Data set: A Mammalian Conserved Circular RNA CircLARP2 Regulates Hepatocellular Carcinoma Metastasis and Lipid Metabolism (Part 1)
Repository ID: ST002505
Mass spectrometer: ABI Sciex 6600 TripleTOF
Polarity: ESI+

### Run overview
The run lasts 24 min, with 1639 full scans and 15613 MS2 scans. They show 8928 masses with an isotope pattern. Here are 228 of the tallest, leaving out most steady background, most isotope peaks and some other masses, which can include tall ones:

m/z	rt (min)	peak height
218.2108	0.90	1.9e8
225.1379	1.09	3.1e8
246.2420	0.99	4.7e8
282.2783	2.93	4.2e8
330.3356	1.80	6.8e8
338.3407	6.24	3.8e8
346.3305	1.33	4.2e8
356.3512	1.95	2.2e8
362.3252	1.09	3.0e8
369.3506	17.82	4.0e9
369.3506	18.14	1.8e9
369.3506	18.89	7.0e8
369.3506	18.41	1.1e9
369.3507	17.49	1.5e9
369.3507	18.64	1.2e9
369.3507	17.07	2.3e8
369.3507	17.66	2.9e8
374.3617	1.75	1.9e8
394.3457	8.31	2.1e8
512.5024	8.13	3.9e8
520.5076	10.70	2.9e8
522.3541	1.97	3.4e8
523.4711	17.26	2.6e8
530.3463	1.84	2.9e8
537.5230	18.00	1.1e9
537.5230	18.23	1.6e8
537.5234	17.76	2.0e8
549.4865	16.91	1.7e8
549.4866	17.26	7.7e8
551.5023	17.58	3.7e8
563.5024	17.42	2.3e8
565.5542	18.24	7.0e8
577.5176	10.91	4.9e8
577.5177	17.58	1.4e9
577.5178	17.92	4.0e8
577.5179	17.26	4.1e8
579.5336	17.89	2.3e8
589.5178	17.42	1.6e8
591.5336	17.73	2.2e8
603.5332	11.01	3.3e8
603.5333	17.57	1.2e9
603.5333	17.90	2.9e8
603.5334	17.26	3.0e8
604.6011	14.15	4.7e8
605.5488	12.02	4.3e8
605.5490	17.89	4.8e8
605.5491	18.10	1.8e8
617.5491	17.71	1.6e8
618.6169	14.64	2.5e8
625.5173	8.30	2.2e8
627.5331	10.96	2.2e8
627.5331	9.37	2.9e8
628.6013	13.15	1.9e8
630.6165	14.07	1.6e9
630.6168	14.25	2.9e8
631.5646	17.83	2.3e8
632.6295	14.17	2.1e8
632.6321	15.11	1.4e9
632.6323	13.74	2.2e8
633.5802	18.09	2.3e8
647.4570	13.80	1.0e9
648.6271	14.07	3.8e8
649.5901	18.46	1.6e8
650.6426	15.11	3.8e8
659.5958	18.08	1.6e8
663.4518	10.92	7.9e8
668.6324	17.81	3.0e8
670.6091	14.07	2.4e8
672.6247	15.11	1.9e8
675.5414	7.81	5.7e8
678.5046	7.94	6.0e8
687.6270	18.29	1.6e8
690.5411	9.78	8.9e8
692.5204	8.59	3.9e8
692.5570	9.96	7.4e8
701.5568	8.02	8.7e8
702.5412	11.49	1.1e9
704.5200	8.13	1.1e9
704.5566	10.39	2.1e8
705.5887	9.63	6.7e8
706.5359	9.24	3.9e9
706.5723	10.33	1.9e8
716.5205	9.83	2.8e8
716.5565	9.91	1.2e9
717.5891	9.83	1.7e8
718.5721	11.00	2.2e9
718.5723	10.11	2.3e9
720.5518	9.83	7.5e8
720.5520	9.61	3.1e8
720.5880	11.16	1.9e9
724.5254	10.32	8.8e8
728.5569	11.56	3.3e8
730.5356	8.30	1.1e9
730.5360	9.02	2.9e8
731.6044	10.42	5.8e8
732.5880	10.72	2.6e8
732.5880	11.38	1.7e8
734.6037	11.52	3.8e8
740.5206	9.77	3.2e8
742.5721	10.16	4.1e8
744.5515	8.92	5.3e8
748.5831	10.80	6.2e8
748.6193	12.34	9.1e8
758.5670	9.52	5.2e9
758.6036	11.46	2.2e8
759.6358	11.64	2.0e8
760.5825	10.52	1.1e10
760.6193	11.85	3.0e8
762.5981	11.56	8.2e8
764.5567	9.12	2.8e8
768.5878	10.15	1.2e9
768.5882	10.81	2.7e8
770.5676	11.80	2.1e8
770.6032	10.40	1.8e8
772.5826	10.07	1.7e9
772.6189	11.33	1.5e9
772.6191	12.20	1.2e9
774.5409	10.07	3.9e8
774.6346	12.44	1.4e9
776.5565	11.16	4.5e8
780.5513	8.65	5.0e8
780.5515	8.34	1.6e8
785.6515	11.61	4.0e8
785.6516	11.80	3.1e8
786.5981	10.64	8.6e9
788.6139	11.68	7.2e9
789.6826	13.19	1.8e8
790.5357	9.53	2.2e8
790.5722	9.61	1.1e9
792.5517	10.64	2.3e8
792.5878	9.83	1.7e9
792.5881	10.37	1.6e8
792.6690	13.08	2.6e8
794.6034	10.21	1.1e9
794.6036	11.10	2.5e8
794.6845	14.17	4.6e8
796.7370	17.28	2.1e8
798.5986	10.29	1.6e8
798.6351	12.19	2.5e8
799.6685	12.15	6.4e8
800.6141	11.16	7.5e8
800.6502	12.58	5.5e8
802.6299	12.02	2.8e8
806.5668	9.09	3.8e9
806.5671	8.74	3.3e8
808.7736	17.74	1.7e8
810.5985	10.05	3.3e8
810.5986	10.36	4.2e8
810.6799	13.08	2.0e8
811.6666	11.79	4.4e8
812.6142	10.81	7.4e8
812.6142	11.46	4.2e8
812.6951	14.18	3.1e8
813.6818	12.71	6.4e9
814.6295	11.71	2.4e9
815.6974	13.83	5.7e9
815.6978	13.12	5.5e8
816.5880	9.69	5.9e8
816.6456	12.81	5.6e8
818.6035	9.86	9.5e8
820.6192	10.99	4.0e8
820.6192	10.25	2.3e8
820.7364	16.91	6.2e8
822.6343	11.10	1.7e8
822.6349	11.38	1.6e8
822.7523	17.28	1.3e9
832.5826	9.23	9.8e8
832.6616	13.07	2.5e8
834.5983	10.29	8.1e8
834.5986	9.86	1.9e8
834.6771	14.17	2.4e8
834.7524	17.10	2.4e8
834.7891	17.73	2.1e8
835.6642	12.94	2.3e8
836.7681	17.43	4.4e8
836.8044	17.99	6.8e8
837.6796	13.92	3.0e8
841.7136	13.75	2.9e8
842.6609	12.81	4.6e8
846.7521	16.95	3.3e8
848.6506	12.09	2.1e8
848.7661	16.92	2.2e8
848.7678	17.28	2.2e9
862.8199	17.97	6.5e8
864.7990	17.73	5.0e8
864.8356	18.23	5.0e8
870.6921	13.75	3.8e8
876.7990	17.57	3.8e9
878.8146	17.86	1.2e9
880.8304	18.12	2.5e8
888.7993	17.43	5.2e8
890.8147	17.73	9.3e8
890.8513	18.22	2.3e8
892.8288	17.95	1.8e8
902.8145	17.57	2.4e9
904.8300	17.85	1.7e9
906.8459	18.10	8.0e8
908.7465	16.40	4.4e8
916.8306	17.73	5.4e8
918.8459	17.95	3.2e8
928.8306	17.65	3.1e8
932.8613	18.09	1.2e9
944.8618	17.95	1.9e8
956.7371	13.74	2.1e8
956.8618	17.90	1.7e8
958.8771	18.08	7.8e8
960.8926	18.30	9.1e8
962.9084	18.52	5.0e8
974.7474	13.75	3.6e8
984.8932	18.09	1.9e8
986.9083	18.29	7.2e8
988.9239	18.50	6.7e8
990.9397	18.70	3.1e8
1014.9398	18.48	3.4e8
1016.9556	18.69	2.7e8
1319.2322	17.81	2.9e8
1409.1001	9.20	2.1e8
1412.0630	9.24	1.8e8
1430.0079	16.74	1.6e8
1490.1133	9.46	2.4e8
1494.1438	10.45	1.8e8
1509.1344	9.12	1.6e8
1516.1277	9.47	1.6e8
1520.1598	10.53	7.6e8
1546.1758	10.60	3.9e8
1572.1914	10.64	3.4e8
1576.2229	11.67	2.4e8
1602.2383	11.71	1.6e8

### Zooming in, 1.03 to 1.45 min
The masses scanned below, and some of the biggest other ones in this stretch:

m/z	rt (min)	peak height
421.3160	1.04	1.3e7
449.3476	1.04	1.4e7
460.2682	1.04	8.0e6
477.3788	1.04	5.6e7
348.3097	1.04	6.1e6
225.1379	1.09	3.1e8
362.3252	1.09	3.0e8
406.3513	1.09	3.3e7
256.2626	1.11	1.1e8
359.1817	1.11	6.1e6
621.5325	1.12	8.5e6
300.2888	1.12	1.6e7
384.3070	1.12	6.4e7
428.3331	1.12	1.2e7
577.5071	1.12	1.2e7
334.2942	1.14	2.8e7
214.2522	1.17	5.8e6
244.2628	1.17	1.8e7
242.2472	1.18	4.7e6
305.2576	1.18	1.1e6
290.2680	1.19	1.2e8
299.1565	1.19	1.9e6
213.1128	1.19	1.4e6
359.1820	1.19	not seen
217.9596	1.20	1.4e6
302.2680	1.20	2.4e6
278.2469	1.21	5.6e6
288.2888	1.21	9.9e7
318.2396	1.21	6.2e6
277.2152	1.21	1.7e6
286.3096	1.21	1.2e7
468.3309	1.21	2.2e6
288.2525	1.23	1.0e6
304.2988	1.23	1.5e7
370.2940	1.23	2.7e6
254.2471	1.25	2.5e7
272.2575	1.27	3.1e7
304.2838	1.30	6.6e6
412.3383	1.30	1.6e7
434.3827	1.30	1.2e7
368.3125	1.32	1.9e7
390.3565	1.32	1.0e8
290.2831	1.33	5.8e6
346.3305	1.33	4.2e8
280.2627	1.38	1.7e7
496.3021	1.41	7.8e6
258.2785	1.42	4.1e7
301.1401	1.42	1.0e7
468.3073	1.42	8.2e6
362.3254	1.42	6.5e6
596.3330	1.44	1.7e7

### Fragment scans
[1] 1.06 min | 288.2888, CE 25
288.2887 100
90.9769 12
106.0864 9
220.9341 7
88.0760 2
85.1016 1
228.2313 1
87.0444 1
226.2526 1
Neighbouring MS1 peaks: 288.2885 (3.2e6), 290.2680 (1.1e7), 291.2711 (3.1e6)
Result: Ion formula probably C17H38NO2+.

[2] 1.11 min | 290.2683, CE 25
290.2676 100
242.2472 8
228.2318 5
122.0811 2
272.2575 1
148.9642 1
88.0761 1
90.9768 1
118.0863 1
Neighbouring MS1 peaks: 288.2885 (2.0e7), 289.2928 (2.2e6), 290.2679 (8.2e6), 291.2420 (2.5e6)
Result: Likely formula C16H35NO3 ([M+H]+, ion C16H36NO3+). This scan alone may not settle the call. Confidence 0.75.

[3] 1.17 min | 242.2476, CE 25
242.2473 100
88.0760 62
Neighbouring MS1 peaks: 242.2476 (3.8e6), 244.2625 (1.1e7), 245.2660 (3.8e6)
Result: Appears at about the same time as scan 2, whose fragments include this mass, so it may be a piece broken off in the ion source. From this scan alone: The ion is C15H32NO+. May be an in-source fragment. Confidence 1.00.

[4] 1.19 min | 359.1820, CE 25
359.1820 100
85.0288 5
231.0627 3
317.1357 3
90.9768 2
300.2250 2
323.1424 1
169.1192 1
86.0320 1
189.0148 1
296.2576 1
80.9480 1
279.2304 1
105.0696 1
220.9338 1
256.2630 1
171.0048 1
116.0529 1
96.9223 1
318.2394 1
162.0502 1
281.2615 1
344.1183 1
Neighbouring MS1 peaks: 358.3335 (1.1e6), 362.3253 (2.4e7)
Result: The ion is C19H28NaO5+. This scan alone may not settle the call.

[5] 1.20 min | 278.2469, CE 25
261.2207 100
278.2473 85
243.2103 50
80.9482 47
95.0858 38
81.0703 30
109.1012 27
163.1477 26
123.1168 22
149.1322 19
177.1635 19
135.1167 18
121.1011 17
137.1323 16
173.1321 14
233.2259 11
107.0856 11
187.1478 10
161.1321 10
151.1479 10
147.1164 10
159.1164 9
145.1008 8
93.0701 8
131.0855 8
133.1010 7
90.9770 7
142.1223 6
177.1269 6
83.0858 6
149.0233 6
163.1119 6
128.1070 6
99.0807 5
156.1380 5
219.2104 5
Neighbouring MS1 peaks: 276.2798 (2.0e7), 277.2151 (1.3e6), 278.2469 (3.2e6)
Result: The ion is C18H32NO+. Confidence 0.93.

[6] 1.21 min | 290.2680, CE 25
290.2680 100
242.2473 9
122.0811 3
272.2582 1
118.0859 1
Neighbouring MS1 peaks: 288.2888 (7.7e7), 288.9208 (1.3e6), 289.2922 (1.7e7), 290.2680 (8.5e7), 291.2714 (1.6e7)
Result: The ion is C16H36NO3+. Confidence 0.99.

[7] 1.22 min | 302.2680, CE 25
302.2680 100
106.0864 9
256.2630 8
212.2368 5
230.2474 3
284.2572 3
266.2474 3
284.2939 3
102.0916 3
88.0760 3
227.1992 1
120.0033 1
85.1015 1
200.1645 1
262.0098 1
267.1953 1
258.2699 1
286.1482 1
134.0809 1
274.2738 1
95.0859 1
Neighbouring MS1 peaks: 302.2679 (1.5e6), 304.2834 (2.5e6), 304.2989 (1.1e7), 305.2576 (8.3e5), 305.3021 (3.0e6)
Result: Likely formula C17H35NO3 ([M+H]+, ion C17H36NO3+). Confidence 0.73.

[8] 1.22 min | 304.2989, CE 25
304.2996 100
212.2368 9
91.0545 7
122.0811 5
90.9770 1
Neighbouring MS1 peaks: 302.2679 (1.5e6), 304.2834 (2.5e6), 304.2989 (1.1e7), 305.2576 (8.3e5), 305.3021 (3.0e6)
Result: The ion is C21H38N+. Confidence 1.00. Likely class: Benzene and substituted derivatives.

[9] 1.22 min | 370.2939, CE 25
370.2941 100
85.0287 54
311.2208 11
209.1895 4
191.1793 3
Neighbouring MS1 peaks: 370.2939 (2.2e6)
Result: acylcarnitine; CAR 14:1; C21H39NO4; [M+H]+.

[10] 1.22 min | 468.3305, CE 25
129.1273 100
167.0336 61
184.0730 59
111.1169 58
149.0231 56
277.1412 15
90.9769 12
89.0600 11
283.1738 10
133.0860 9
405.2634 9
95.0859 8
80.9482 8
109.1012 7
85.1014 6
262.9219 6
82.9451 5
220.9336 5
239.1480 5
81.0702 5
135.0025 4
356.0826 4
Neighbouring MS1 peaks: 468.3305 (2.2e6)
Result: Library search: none. No formula scored well. Low-mass fragments fit 149.0231 C8H5O3+, 133.0860 C6H13O3+, 129.1273 C8H17O+, 111.1169 C8H15+, 89.0600 C4H9O2+. Commonly read as 149.0231 (phthalate), though other structures fit.

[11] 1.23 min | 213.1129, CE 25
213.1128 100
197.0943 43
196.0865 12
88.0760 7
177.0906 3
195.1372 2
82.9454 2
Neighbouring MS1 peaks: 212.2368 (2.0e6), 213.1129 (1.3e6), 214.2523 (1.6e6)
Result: Likely formula C12H12N4 ([M+H]+, ion C12H13N4+). Confidence 0.86.
Candidates for C12H12N4 [M+H]+, with the chance of each:
carbazole-3,6,9-triamine, Nc1ccc2c(c1)c1cc(N)ccc1n2N: 12%
carbazole-2,7,9-triamine, Nc1ccc2c3ccc(N)cc3n(N)c2c1: 10%
5,10-dihydrophenazine-2,8-diamine, Nc1ccc2c(c1)Nc1cc(N)ccc1N2: 5%
biphenylene-2,3,6,7-tetramine, Nc1cc2c(cc1N)-c1cc(N)c(N)cc1-2: 5%
other: 68%

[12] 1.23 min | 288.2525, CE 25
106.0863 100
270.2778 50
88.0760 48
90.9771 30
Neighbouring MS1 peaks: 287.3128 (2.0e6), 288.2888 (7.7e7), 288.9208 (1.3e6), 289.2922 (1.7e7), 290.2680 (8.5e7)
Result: Assigned ions: 106.0863 C4H12NO2+, 88.0760 C4H10NO+. The ion is C16H34NO3+. Confidence 1.00.
Candidates, with the chance of each:
Lauryl diethanolamide, CCCCCCCCCCCC(=O)N(CCO)CCO as [M+H]+: 30%
CCCCCCCCCCCC(=O)OCC=CCO as [M+NH4]+ (in silico): 6%
oxolan-3-yl dodecanoate, CCCCCCCCCCCC(=O)OC1CCOC1 as [M+NH4]+: 3%
other: 61%

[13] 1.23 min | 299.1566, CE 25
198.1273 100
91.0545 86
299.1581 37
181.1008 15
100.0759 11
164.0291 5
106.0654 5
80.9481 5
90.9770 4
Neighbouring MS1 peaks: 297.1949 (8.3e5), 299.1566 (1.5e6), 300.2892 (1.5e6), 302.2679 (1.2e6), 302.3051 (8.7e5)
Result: The ion is C18H23N2S+. Confidence 0.98. Likely class: Benzene and substituted derivatives.

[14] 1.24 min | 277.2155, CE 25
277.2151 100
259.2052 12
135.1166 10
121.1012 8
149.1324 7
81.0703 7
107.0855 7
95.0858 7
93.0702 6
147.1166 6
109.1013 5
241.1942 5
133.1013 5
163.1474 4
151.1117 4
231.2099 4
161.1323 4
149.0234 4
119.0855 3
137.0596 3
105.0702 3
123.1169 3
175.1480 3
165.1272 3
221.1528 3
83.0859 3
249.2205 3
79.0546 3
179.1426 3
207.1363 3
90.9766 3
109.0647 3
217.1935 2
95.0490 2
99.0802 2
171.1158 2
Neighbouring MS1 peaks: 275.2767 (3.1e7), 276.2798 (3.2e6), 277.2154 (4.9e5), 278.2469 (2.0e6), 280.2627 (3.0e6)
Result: The ion is C18H29O2+. Confidence 1.00. Likely class: Fatty Acyls. May be an in-source fragment.

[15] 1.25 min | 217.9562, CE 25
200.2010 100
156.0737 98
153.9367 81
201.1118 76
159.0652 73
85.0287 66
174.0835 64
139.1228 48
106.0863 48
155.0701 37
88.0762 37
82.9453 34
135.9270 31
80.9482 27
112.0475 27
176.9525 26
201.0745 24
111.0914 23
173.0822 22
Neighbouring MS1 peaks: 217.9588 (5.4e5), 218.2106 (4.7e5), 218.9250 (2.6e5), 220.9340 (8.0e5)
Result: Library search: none. No formula scored well.

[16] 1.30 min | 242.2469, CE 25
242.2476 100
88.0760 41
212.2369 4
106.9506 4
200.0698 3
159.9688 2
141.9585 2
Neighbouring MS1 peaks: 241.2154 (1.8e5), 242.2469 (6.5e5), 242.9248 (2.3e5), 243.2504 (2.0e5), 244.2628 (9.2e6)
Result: Elutes with scan 2, whose fragments include this mass, so it may be a piece formed before the scan. Without that clue: The ion is C15H32NO+. Confidence 1.00.

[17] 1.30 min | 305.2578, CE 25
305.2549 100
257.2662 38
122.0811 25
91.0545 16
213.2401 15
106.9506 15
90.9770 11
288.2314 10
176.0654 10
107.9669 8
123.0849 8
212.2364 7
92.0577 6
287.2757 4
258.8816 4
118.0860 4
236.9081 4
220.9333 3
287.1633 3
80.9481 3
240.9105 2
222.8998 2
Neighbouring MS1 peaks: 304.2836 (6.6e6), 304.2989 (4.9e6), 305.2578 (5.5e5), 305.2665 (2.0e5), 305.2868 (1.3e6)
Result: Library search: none. No formula scored well. Low-mass fragments fit 91.0545 C7H7+. Commonly read as 91.0545 (benzyl or tropylium), though other structures fit. The spectrum may be mixed.

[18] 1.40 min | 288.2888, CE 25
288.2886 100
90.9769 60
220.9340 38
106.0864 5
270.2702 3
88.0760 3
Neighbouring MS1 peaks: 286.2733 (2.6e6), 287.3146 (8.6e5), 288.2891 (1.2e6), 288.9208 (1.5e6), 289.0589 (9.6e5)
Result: Ion formula probably C17H38NO2+.

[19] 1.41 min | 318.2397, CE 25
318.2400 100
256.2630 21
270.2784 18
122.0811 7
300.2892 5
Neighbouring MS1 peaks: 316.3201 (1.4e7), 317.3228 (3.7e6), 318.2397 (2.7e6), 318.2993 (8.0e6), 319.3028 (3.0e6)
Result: The ion is C18H33NNaO2+. Another ion of the same compound would help confirm this. The spectrum may be mixed.

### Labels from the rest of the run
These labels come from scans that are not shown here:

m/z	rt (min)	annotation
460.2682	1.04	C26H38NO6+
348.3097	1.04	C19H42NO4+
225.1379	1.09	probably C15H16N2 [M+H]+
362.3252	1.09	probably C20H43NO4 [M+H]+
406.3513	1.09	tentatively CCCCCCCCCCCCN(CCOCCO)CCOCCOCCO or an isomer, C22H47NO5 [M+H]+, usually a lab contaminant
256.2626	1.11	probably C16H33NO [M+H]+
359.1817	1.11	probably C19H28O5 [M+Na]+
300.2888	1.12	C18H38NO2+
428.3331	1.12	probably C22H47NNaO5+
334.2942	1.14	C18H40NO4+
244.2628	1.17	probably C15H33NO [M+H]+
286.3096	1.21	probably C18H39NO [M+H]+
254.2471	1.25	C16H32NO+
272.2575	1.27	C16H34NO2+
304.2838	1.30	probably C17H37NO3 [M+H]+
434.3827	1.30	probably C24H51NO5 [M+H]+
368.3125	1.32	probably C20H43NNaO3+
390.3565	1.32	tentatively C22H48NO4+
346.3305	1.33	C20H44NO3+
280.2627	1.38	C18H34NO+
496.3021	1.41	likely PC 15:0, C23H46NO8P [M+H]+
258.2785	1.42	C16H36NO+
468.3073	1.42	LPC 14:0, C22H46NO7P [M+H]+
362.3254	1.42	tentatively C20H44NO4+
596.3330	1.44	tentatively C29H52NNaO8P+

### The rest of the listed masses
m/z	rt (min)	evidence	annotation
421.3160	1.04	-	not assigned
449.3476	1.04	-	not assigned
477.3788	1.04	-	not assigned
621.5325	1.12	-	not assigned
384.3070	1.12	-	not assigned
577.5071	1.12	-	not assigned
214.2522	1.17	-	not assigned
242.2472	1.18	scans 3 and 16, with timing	C15H32NO+, probably an in-source fragment of the molecule that gives 290.2680 (C16H35NO3)
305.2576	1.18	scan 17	not assigned
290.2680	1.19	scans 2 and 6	probably C16H35NO3 [M+H]+
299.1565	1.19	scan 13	C18H23N2S+
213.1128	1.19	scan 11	probably C12H12N4 [M+H]+
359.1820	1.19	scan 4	probably C19H28NaO5+ (not in the survey scan, so doubtful)
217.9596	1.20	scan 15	not assigned
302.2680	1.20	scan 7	probably C17H35NO3 [M+H]+
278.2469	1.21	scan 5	C18H32NO+
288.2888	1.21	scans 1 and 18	tentatively C17H38NO2+
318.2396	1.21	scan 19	probably C18H33NNaO2+ (the spectrum may be mixed)
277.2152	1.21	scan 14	C18H29O2+
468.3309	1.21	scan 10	not assigned
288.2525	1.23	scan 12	C16H34NO3+
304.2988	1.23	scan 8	C21H38N+
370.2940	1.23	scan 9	CAR 14:1, C21H39NO4 [M+H]+
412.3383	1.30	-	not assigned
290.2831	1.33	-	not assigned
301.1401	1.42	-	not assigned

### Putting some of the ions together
- At 1.19 min, 2 masses probably come from one molecule, C16H35NO3: 290.2680 [M+H]+ and 242.2472 fragment.